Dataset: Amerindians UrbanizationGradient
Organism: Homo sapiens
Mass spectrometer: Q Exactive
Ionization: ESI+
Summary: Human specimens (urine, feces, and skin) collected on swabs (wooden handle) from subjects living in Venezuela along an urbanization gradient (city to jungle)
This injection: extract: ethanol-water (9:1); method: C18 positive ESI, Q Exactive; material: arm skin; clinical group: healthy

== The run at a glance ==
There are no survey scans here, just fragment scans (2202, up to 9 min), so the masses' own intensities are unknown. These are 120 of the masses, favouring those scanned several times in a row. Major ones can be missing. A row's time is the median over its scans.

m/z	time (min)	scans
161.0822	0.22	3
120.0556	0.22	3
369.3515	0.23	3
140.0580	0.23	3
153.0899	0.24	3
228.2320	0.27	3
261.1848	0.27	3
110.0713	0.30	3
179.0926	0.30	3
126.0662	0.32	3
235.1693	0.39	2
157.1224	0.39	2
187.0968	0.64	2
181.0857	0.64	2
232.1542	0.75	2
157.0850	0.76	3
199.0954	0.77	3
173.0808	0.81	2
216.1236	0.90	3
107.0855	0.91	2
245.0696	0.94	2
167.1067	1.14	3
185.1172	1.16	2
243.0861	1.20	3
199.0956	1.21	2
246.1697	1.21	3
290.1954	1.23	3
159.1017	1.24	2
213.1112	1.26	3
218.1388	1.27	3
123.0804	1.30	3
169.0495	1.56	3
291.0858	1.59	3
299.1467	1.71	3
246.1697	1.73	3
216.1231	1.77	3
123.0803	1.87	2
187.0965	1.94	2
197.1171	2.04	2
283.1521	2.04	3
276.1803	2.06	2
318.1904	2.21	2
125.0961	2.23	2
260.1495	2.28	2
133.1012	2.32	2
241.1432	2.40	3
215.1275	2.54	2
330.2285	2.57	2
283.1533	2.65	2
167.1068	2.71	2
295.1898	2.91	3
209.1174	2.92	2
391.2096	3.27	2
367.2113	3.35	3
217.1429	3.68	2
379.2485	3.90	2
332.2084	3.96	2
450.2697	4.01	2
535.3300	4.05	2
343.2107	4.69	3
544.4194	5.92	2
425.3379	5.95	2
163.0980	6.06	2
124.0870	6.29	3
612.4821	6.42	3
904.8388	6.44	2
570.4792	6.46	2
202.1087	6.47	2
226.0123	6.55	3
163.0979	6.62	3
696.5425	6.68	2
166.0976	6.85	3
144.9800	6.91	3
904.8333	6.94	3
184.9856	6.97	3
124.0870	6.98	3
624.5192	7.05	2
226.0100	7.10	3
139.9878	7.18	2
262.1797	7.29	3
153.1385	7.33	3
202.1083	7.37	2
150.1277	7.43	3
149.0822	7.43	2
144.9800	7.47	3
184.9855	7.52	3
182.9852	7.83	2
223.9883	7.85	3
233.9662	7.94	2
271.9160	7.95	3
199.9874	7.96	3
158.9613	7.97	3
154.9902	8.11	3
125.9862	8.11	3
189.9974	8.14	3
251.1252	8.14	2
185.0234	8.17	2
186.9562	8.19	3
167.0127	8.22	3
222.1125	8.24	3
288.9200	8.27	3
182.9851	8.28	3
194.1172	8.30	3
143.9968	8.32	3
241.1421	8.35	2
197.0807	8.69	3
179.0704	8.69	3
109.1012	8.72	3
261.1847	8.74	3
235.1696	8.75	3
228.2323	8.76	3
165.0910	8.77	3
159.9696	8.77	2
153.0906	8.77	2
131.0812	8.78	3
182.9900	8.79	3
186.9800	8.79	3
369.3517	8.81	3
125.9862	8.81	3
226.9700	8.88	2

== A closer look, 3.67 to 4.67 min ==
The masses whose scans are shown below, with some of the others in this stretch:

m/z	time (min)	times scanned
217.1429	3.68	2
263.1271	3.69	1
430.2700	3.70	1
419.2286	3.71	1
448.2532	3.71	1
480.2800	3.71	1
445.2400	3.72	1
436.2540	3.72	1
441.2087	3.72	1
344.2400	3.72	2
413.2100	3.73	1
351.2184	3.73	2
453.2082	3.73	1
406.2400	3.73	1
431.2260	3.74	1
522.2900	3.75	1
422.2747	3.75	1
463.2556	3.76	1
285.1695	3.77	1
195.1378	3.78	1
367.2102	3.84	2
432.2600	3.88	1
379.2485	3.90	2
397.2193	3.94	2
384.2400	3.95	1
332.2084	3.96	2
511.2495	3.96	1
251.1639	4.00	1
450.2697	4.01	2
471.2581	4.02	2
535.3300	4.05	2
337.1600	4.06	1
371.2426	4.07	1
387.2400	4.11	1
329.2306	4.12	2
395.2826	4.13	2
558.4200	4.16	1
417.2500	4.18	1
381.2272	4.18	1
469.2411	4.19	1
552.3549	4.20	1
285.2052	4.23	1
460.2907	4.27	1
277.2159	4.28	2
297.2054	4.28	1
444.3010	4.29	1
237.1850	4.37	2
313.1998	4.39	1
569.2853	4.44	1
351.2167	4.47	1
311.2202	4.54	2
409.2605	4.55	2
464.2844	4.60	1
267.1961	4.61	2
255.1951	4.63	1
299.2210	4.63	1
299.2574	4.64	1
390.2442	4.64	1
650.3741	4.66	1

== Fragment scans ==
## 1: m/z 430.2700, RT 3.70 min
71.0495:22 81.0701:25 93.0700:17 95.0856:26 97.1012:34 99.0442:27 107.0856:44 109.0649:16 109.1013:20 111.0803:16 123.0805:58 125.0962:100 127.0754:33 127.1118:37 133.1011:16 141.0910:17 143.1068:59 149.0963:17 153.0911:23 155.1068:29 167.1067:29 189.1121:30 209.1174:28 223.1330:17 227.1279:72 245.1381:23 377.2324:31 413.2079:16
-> Ion formula probably C24H36N3O4+. A better scan would help confirm this. Confidence 0.88.
Peak formulas, by exact mass: 71.0495 C4H7O+; 81.0701 C6H9+; 93.0700 C7H9+; 95.0856 C7H11+; 97.1012 C7H13+; 99.0442 C5H7O2+; 107.0856 C8H11+; 109.0649 C7H9O+; 109.1013 C8H13+; 111.0803 C7H11O+; 127.0754 C7H11O2+; 127.1118 C8H15O+; 141.0910 C8H13O2+; 143.1068 C8H15O2+; 153.0911 C9H13O2+; 155.1068 C9H15O2+; 167.1067 C10H15O2+; 189.1121 C9H17O4+; 209.1174 C12H17O3+; 223.1330 C13H19O3+; 227.1279 C12H19O4+; 377.2324 C20H31N3O4+•

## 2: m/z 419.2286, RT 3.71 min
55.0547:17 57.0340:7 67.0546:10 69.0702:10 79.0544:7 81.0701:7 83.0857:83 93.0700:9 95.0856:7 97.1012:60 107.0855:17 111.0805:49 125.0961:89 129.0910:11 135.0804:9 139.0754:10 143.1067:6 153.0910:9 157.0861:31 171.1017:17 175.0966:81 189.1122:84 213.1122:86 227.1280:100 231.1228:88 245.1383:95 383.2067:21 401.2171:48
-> Ion formula probably C20H35O9+.
Peak formulas, by exact mass: 55.0547 C4H7+; 57.0340 C3H5O+; 67.0546 C5H7+; 69.0702 C5H9+; 79.0544 C6H7+; 81.0701 C6H9+; 83.0857 C6H11+; 93.0700 C7H9+; 95.0856 C7H11+; 97.1012 C7H13+; 107.0855 C8H11+; 111.0805 C7H11O+; 129.0910 C7H13O2+; 139.0754 C8H11O2+; 143.1067 C8H15O2+; 153.0910 C9H13O2+; 157.0861 C8H13O3+; 171.1017 C9H15O3+; 175.0966 C8H15O4+; 189.1122 C9H17O4+; 213.1122 C11H17O4+; 227.1280 C12H19O4+; 231.1228 C11H19O5+; 245.1383 C12H21O5+; 383.2067 C20H31O7+; 401.2171 C20H33O8+

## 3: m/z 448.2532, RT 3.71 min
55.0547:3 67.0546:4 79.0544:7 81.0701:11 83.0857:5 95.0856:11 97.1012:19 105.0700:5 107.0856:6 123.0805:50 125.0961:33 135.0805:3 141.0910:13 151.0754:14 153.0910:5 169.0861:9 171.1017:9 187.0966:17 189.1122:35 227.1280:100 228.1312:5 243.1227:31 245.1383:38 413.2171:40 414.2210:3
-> Ion formula probably C21H38NO9+.
Peak formulas, by exact mass: 67.0546 C5H7+; 79.0544 C6H7+; 81.0701 C6H9+; 83.0857 C6H11+; 95.0856 C7H11+; 97.1012 C7H13+; 105.0700 C8H9+; 107.0856 C8H11+; 141.0910 C8H13O2+; 151.0754 C9H11O2+; 153.0910 C9H13O2+; 169.0861 C9H13O3+; 171.1017 C9H15O3+; 187.0966 C9H15O4+; 189.1122 C9H17O4+; 227.1280 C12H19O4+; 243.1227 C12H19O5+; 245.1383 C12H21O5+; 413.2171 C21H33O8+

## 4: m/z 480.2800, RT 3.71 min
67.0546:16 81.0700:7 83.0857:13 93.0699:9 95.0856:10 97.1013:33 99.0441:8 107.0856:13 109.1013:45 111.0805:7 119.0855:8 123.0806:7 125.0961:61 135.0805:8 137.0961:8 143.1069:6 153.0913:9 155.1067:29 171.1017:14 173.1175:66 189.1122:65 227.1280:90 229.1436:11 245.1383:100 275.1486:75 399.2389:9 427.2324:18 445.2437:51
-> Ion formula probably C22H42NO10+.
Peak formulas, by exact mass: 67.0546 C5H7+; 81.0700 C6H9+; 83.0857 C6H11+; 93.0699 C7H9+; 95.0856 C7H11+; 97.1013 C7H13+; 99.0441 C5H7O2+; 107.0856 C8H11+; 109.1013 C8H13+; 111.0805 C7H11O+; 119.0855 C9H11+; 137.0961 C9H13O+; 143.1069 C8H15O2+; 153.0913 C9H13O2+; 155.1067 C9H15O2+; 171.1017 C9H15O3+; 173.1175 C9H17O3+; 189.1122 C9H17O4+; 227.1280 C12H19O4+; 229.1436 C12H21O4+; 245.1383 C12H21O5+; 275.1486 C13H23O6+; 399.2389 C21H35O7+; 427.2324 C22H35O8+; 445.2437 C22H37O9+

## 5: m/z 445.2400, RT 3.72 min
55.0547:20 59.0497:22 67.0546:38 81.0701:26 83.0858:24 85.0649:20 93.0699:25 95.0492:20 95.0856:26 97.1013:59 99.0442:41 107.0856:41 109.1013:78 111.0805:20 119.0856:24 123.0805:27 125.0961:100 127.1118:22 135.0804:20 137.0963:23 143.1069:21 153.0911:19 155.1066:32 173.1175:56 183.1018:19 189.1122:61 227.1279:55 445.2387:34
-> Ion formula probably C20H38NaO9+. This ion alone may not settle the call. Confidence 0.64.
Peak formulas, by exact mass: 55.0547 C4H7+; 59.0497 C3H7O+; 67.0546 C5H7+; 81.0701 C6H9+; 83.0858 C6H11+; 85.0649 C5H9O+; 93.0699 C7H9+; 95.0492 C6H7O+; 95.0856 C7H11+; 97.1013 C7H13+; 99.0442 C5H7O2+; 107.0856 C8H11+; 109.1013 C8H13+; 111.0805 C7H11O+; 119.0856 C9H11+; 127.1118 C8H15O+; 137.0963 C9H13O+; 143.1069 C8H15O2+; 153.0911 C9H13O2+; 155.1066 C9H15O2+; 173.1175 C9H17O3+; 183.1018 C10H15O3+; 189.1122 C9H17O4+; 227.1279 C12H19O4+; 445.2387 C20H38NaO9+ precursor

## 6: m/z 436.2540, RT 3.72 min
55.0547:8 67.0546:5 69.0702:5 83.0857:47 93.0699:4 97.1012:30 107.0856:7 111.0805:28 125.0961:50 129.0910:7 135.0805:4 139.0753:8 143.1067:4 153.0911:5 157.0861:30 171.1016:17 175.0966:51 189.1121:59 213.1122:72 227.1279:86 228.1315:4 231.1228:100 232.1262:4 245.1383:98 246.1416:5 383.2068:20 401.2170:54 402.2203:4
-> Ion formula probably C20H38NO9+.
Peak formulas, by exact mass: 55.0547 C4H7+; 67.0546 C5H7+; 69.0702 C5H9+; 83.0857 C6H11+; 93.0699 C7H9+; 97.1012 C7H13+; 107.0856 C8H11+; 111.0805 C7H11O+; 129.0910 C7H13O2+; 139.0753 C8H11O2+; 153.0911 C9H13O2+; 157.0861 C8H13O3+; 171.1016 C9H15O3+; 175.0966 C8H15O4+; 189.1121 C9H17O4+; 213.1122 C11H17O4+; 227.1279 C12H19O4+; 231.1228 C11H19O5+; 245.1383 C12H21O5+; 383.2068 C20H31O7+; 401.2170 C20H33O8+

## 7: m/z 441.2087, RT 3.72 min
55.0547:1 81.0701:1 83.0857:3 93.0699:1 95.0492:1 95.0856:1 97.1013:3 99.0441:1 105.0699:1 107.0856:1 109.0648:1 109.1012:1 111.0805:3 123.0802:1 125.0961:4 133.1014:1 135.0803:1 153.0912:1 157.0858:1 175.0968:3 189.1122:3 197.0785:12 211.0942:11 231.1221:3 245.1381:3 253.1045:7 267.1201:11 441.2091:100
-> Ion formula probably C20H34NaO9+.
Peak formulas, by exact mass: 55.0547 C4H7+; 81.0701 C6H9+; 83.0857 C6H11+; 93.0699 C7H9+; 95.0492 C6H7O+; 95.0856 C7H11+; 97.1013 C7H13+; 99.0441 C5H7O2+; 105.0699 C8H9+; 107.0856 C8H11+; 109.0648 C7H9O+; 109.1012 C8H13+; 111.0805 C7H11O+; 153.0912 C9H13O2+; 157.0858 C8H13O3+; 175.0968 C8H15O4+; 189.1122 C9H17O4+; 197.0785 C8H14NaO4+; 211.0942 C9H16NaO4+; 231.1221 C11H19O5+; 245.1381 C12H21O5+; 253.1045 C11H18NaO5+; 267.1201 C12H20NaO5+; 441.2091 C20H34NaO9+ precursor

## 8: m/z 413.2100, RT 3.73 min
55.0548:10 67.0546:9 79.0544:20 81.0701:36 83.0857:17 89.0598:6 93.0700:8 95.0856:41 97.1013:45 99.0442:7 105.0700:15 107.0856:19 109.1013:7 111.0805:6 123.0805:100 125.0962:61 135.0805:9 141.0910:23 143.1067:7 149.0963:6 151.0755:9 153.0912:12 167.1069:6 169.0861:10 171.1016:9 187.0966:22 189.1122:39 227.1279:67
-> Low-mass fragments fit 143.1067 C8H15O2+, 141.0910 C8H13O2+, 111.0805 C7H11O+, 109.1013 C8H13+, 107.0856 C8H11+, 105.0700 C8H9+, 99.0442 C5H7O2+, 97.1013 C7H13+, 95.0856 C7H11+, 93.0700 C7H9+, 89.0598 C4H9O2+, 83.0857 C6H11+, 81.0701 C6H9+, 79.0544 C6H7+, 67.0546 C5H7+, 55.0548 C4H7+.

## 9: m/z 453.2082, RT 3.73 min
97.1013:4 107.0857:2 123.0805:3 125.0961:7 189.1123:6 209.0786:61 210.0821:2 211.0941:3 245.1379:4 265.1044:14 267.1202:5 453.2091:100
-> C21H34NaO9+; most likely C21H34O9 as [M+Na]+. No structure assigned. Confidence 0.89.
Peak formulas, by exact mass: 97.1013 C7H13+; 189.1123 C9H17O4+; 209.0786 C9H14NaO4+; 211.0941 C9H16NaO4+; 245.1379 C12H21O5+; 265.1044 C12H18NaO5+; 267.1202 C12H20NaO5+; 453.2091 C21H34NaO9+ precursor

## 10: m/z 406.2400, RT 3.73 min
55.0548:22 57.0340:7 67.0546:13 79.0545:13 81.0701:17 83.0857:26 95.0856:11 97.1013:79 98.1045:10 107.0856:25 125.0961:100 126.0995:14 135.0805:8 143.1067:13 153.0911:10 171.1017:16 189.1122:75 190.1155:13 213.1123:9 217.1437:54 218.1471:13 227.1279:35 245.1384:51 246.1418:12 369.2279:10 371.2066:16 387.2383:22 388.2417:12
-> Low-mass fragments fit 171.1017 C9H15O3+, 143.1067 C8H15O2+, 107.0856 C8H11+, 97.1013 C7H13+, 95.0856 C7H11+, 83.0857 C6H11+, 81.0701 C6H9+, 79.0545 C6H7+, 67.0546 C5H7+, 57.0340 C3H5O+, 55.0548 C4H7+.

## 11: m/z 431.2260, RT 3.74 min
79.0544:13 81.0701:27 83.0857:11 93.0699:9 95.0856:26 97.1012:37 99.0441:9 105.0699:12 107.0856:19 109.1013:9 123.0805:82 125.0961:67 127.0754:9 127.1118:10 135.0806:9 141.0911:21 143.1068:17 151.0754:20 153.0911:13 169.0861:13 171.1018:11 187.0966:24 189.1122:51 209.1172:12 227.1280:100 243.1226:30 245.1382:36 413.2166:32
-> Appears at about the same time as scan 9, and together they fit one molecule, C21H34O9, as [M+Na]+ there and [M+H]+ here. So this ion is probably C21H35O9+.
Peak formulas, by exact mass: 79.0544 C6H7+; 81.0701 C6H9+; 83.0857 C6H11+; 93.0699 C7H9+; 95.0856 C7H11+; 97.1012 C7H13+; 99.0441 C5H7O2+; 105.0699 C8H9+; 107.0856 C8H11+; 109.1013 C8H13+; 127.0754 C7H11O2+; 127.1118 C8H15O+; 141.0911 C8H13O2+; 143.1068 C8H15O2+; 151.0754 C9H11O2+; 153.0911 C9H13O2+; 169.0861 C9H13O3+; 171.1018 C9H15O3+; 187.0966 C9H15O4+; 189.1122 C9H17O4+; 209.1172 C12H17O3+; 227.1280 C12H19O4+; 243.1226 C12H19O5+; 245.1382 C12H21O5+; 413.2166 C21H33O8+

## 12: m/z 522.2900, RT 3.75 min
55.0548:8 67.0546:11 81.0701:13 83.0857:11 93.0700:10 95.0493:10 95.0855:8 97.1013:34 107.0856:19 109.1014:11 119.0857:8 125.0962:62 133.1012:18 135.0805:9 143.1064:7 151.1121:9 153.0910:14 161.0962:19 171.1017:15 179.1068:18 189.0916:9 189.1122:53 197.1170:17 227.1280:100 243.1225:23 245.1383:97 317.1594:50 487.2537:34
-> Ion formula probably C24H44NO11+.
Peak formulas, by exact mass: 55.0548 C4H7+; 67.0546 C5H7+; 81.0701 C6H9+; 83.0857 C6H11+; 93.0700 C7H9+; 95.0493 C6H7O+; 95.0855 C7H11+; 97.1013 C7H13+; 107.0856 C8H11+; 109.1014 C8H13+; 119.0857 C9H11+; 143.1064 C8H15O2+; 151.1121 C10H15O+; 153.0910 C9H13O2+; 161.0962 C11H13O+; 171.1017 C9H15O3+; 179.1068 C11H15O2+; 189.0916 C12H13O2+; 189.1122 C9H17O4+; 197.1170 C11H17O3+; 227.1280 C12H19O4+; 243.1225 C12H19O5+; 245.1383 C12H21O5+; 317.1594 C15H25O7+; 487.2537 C24H39O10+

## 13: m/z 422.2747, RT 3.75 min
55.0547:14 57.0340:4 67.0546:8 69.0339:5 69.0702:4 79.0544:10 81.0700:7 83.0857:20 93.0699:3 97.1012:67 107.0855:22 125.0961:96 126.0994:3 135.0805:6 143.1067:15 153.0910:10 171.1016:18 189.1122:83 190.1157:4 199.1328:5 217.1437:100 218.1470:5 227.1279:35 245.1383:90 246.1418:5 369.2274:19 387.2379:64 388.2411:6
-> Ion formula probably C20H40NO8+.
Peak formulas, by exact mass: 55.0547 C4H7+; 57.0340 C3H5O+; 67.0546 C5H7+; 69.0339 C4H5O+; 79.0544 C6H7+; 81.0700 C6H9+; 83.0857 C6H11+; 97.1012 C7H13+; 107.0855 C8H11+; 143.1067 C8H15O2+; 153.0910 C9H13O2+; 171.1016 C9H15O3+; 189.1122 C9H17O4+; 199.1328 C11H19O3+; 217.1437 C11H21O4+; 227.1279 C12H19O4+; 245.1383 C12H21O5+; 369.2274 C20H33O6+; 387.2379 C20H35O7+

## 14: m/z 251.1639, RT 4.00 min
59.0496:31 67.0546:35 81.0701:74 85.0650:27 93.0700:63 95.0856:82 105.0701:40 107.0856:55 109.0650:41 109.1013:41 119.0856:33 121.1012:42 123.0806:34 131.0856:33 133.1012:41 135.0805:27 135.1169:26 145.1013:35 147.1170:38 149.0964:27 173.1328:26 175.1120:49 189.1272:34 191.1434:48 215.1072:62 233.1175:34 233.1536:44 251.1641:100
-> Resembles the [M+H-H2O]+ spectrum of 5-hydroxyculmorin (CC1(C)C(O)CCC2(C)C3C(O)CC2(C)C(O)C31, m/z 237.1849); the precursor differs by +O -H2. Ion formula C15H23O3+. The link is tentative.
Peak formulas, by exact mass: 59.0496 C3H7O+; 67.0546 C5H7+; 81.0701 C6H9+; 85.0650 C5H9O+; 93.0700 C7H9+; 95.0856 C7H11+; 105.0701 C8H9+; 107.0856 C8H11+; 109.0650 C7H9O+; 109.1013 C8H13+; 119.0856 C9H11+; 131.0856 C10H11+; 135.1169 C10H15+; 145.1013 C11H13+; 147.1170 C11H15+; 173.1328 C13H17+; 175.1120 C12H15O+; 189.1272 C13H17O+; 191.1434 C13H19O+; 233.1536 C15H21O2+; 251.1641 C15H23O3+ precursor

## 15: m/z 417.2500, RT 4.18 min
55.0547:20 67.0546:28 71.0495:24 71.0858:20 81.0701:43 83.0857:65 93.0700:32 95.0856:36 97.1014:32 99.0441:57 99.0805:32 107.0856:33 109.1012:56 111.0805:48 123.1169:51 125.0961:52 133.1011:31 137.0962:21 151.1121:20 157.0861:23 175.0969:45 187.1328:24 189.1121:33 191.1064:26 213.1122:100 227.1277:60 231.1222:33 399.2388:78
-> Ion formula probably C21H37O8+. This ion alone may not settle the call. Confidence 0.73.
Peak formulas, by exact mass: 55.0547 C4H7+; 67.0546 C5H7+; 71.0495 C4H7O+; 71.0858 C5H11+; 81.0701 C6H9+; 83.0857 C6H11+; 93.0700 C7H9+; 95.0856 C7H11+; 97.1014 C7H13+; 99.0441 C5H7O2+; 99.0805 C6H11O+; 107.0856 C8H11+; 109.1012 C8H13+; 111.0805 C7H11O+; 123.1169 C9H15+; 137.0962 C9H13O+; 151.1121 C10H15O+; 157.0861 C8H13O3+; 175.0969 C8H15O4+; 187.1328 C10H19O3+; 189.1121 C9H17O4+; 191.1064 C12H15O2+; 213.1122 C11H17O4+; 227.1277 C12H19O4+; 231.1222 C11H19O5+; 399.2388 C21H35O7+

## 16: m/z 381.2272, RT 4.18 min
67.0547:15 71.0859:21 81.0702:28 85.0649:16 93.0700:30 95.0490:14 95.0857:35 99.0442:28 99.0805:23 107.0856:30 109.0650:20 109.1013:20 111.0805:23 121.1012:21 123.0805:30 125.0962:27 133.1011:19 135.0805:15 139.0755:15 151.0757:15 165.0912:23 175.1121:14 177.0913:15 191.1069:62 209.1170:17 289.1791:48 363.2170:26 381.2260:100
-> Ion formula probably C21H33O6+. This ion alone may not settle the call. Confidence 0.70.
Peak formulas, by exact mass: 67.0547 C5H7+; 71.0859 C5H11+; 81.0702 C6H9+; 85.0649 C5H9O+; 93.0700 C7H9+; 95.0490 C6H7O+; 95.0857 C7H11+; 99.0442 C5H7O2+; 99.0805 C6H11O+; 107.0856 C8H11+; 109.0650 C7H9O+; 109.1013 C8H13+; 111.0805 C7H11O+; 139.0755 C8H11O2+; 151.0757 C9H11O2+; 165.0912 C10H13O2+; 175.1121 C12H15O+; 177.0913 C11H13O2+; 191.1069 C12H15O2+; 209.1170 C12H17O3+; 289.1791 C18H25O3+; 363.2170 C21H31O5+; 381.2260 C21H33O6+ precursor

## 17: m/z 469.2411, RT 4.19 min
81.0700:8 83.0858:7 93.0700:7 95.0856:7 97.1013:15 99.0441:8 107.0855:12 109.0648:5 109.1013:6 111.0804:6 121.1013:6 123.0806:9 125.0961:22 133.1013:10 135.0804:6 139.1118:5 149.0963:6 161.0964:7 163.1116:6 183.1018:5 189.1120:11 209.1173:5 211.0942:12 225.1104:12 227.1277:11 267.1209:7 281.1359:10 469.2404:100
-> C22H38NaO9+; most likely C22H38O9 as [M+Na]+. No structure assigned. Confidence 0.90.
Peak formulas, by exact mass: 81.0700 C6H9+; 83.0858 C6H11+; 93.0700 C7H9+; 95.0856 C7H11+; 97.1013 C7H13+; 99.0441 C5H7O2+; 107.0855 C8H11+; 109.0648 C7H9O+; 109.1013 C8H13+; 111.0804 C7H11O+; 139.1118 C9H15O+; 161.0964 C11H13O+; 163.1116 C11H15O+; 183.1018 C10H15O3+; 189.1120 C9H17O4+; 209.1173 C12H17O3+; 211.0942 C9H16NaO4+; 225.1104 C10H18NaO4+; 227.1277 C12H19O4+; 267.1209 C12H20NaO5+; 281.1359 C13H22NaO5+; 469.2404 C22H38NaO9+ precursor

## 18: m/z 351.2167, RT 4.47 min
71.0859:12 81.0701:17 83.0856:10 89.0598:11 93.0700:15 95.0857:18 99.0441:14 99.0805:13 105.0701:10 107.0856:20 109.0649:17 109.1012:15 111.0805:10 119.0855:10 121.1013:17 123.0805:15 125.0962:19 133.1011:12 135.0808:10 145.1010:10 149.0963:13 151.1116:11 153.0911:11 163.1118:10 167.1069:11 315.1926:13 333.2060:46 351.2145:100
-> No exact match. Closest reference: FA 18:2;O3 ([M+H-2H2O]+ 293.2111), shifted by +58.0055 (+C2H2O2). Ion formula C20H31O5+. The scaffold is a hypothesis.
Peak formulas, by exact mass: 81.0701 C6H9+; 83.0856 C6H11+; 93.0700 C7H9+; 95.0857 C7H11+; 105.0701 C8H9+; 107.0856 C8H11+; 109.0649 C7H9O+; 109.1012 C8H13+; 119.0855 C9H11+; 145.1010 C11H13+; 151.1116 C10H15O+; 153.0911 C9H13O2+; 163.1118 C11H15O+; 167.1069 C10H15O2+; 333.2060 C20H29O4+; 351.2145 C20H31O5+ precursor

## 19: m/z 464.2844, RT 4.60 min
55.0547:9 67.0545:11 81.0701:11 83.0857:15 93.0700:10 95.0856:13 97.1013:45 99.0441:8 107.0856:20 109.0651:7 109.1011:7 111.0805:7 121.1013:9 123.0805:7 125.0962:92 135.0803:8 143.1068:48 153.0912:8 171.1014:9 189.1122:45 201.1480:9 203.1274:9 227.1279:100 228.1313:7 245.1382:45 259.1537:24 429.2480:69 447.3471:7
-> C22H42NO9+; most likely C22H38O9 as [M+NH4]+. No structure assigned. Confidence 0.96.
Peak formulas, by exact mass: 55.0547 C4H7+; 67.0545 C5H7+; 81.0701 C6H9+; 83.0857 C6H11+; 93.0700 C7H9+; 95.0856 C7H11+; 97.1013 C7H13+; 99.0441 C5H7O2+; 107.0856 C8H11+; 109.0651 C7H9O+; 109.1011 C8H13+; 111.0805 C7H11O+; 143.1068 C8H15O2+; 153.0912 C9H13O2+; 171.1014 C9H15O3+; 189.1122 C9H17O4+; 201.1480 C11H21O3+; 203.1274 C10H19O4+; 227.1279 C12H19O4+; 245.1382 C12H21O5+; 259.1537 C13H23O5+; 429.2480 C22H37O8+
Structure candidates for C22H38O9 [M+NH4]+, most likely first: COC(=O)CCCCCCCC(=O)OCC(O)COC(=O)CCCCCCCC(=O)O (in silico) 5%; COC(=O)CCCCCCCC(=O)OC(CO)COC(=O)CCCCCCCC(=O)O (in silico) 4%; COC(=O)CCCCCCCC(=O)OCC(CO)OC(=O)CCCCCCCC(=O)O (in silico) 4%; not listed 87%

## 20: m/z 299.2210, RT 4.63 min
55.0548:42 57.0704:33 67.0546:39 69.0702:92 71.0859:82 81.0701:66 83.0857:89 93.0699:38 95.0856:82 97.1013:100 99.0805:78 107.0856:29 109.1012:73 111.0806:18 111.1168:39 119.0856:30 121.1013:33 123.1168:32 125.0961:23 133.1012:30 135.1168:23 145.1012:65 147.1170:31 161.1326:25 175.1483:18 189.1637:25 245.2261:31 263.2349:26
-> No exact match. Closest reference: FA 18:2;O ([M+H]+ 297.2424), shifted by +1.9793 (+O -CH2). So [M+H]+ of C17H30O4. The formula is firmer than the structure.
Peak formulas, by exact mass: 55.0548 C4H7+; 57.0704 C4H9+; 67.0546 C5H7+; 69.0702 C5H9+; 71.0859 C5H11+; 81.0701 C6H9+; 83.0857 C6H11+; 93.0699 C7H9+; 95.0856 C7H11+; 97.1013 C7H13+; 99.0805 C6H11O+; 107.0856 C8H11+; 109.1012 C8H13+; 111.0806 C7H11O+; 111.1168 C8H15+; 119.0856 C9H11+; 123.1168 C9H15+; 135.1168 C10H15+; 145.1012 C11H13+; 147.1170 C11H15+; 161.1326 C12H17+

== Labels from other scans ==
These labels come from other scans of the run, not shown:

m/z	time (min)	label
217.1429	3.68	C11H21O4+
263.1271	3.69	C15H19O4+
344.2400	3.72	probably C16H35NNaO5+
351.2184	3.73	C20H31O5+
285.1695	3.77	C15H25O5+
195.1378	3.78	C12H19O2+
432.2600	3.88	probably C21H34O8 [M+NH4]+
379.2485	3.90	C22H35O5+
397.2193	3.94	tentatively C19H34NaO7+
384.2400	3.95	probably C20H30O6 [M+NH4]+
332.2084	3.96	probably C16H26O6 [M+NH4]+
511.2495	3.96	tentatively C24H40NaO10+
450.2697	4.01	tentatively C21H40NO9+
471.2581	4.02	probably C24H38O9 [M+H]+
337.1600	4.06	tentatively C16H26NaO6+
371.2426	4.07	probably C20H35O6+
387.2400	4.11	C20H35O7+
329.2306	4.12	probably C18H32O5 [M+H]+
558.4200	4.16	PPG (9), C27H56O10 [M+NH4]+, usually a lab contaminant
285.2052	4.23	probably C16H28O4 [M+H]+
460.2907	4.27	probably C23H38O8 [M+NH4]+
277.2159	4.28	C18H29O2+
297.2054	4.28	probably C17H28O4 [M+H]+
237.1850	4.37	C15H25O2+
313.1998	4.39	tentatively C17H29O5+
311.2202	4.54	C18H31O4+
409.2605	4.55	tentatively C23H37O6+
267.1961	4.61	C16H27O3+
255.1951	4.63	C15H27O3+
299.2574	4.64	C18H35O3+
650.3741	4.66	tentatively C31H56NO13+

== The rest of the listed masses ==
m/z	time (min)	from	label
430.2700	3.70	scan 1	tentatively C24H36N3O4+
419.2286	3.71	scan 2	tentatively C20H35O9+
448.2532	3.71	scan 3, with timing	probably [M+NH4]+ of the molecule that gives 453.2082 (C21H34O9)
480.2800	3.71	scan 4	tentatively C22H42NO10+
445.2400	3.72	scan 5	tentatively C20H38NaO9+
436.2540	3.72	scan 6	tentatively C20H38NO9+
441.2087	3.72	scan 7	tentatively C20H34NaO9+
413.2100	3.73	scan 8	unknown
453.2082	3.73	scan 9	probably C21H34O9 [M+Na]+
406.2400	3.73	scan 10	unknown
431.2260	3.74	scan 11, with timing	probably [M+H]+ of the molecule that gives 453.2082 (C21H34O9)
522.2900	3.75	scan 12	tentatively C24H44NO11+
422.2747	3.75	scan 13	tentatively C20H40NO8+
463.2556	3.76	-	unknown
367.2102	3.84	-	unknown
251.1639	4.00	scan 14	C15H23O3+
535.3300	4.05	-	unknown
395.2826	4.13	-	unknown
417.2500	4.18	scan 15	tentatively C21H37O8+
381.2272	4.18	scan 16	tentatively C21H33O6+
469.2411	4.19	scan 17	probably C22H38O9 [M+Na]+
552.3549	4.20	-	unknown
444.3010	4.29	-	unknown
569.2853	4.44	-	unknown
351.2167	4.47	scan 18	C20H31O5+
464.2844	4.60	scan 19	probably C22H38O9 [M+NH4]+
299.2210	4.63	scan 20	probably C17H30O4 [M+H]+
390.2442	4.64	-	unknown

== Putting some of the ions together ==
- At 3.73 min, 3 masses probably come from one molecule, C21H34O9: 453.2082 [M+Na]+, 431.2260 [M+H]+ and 448.2532 [M+NH4]+.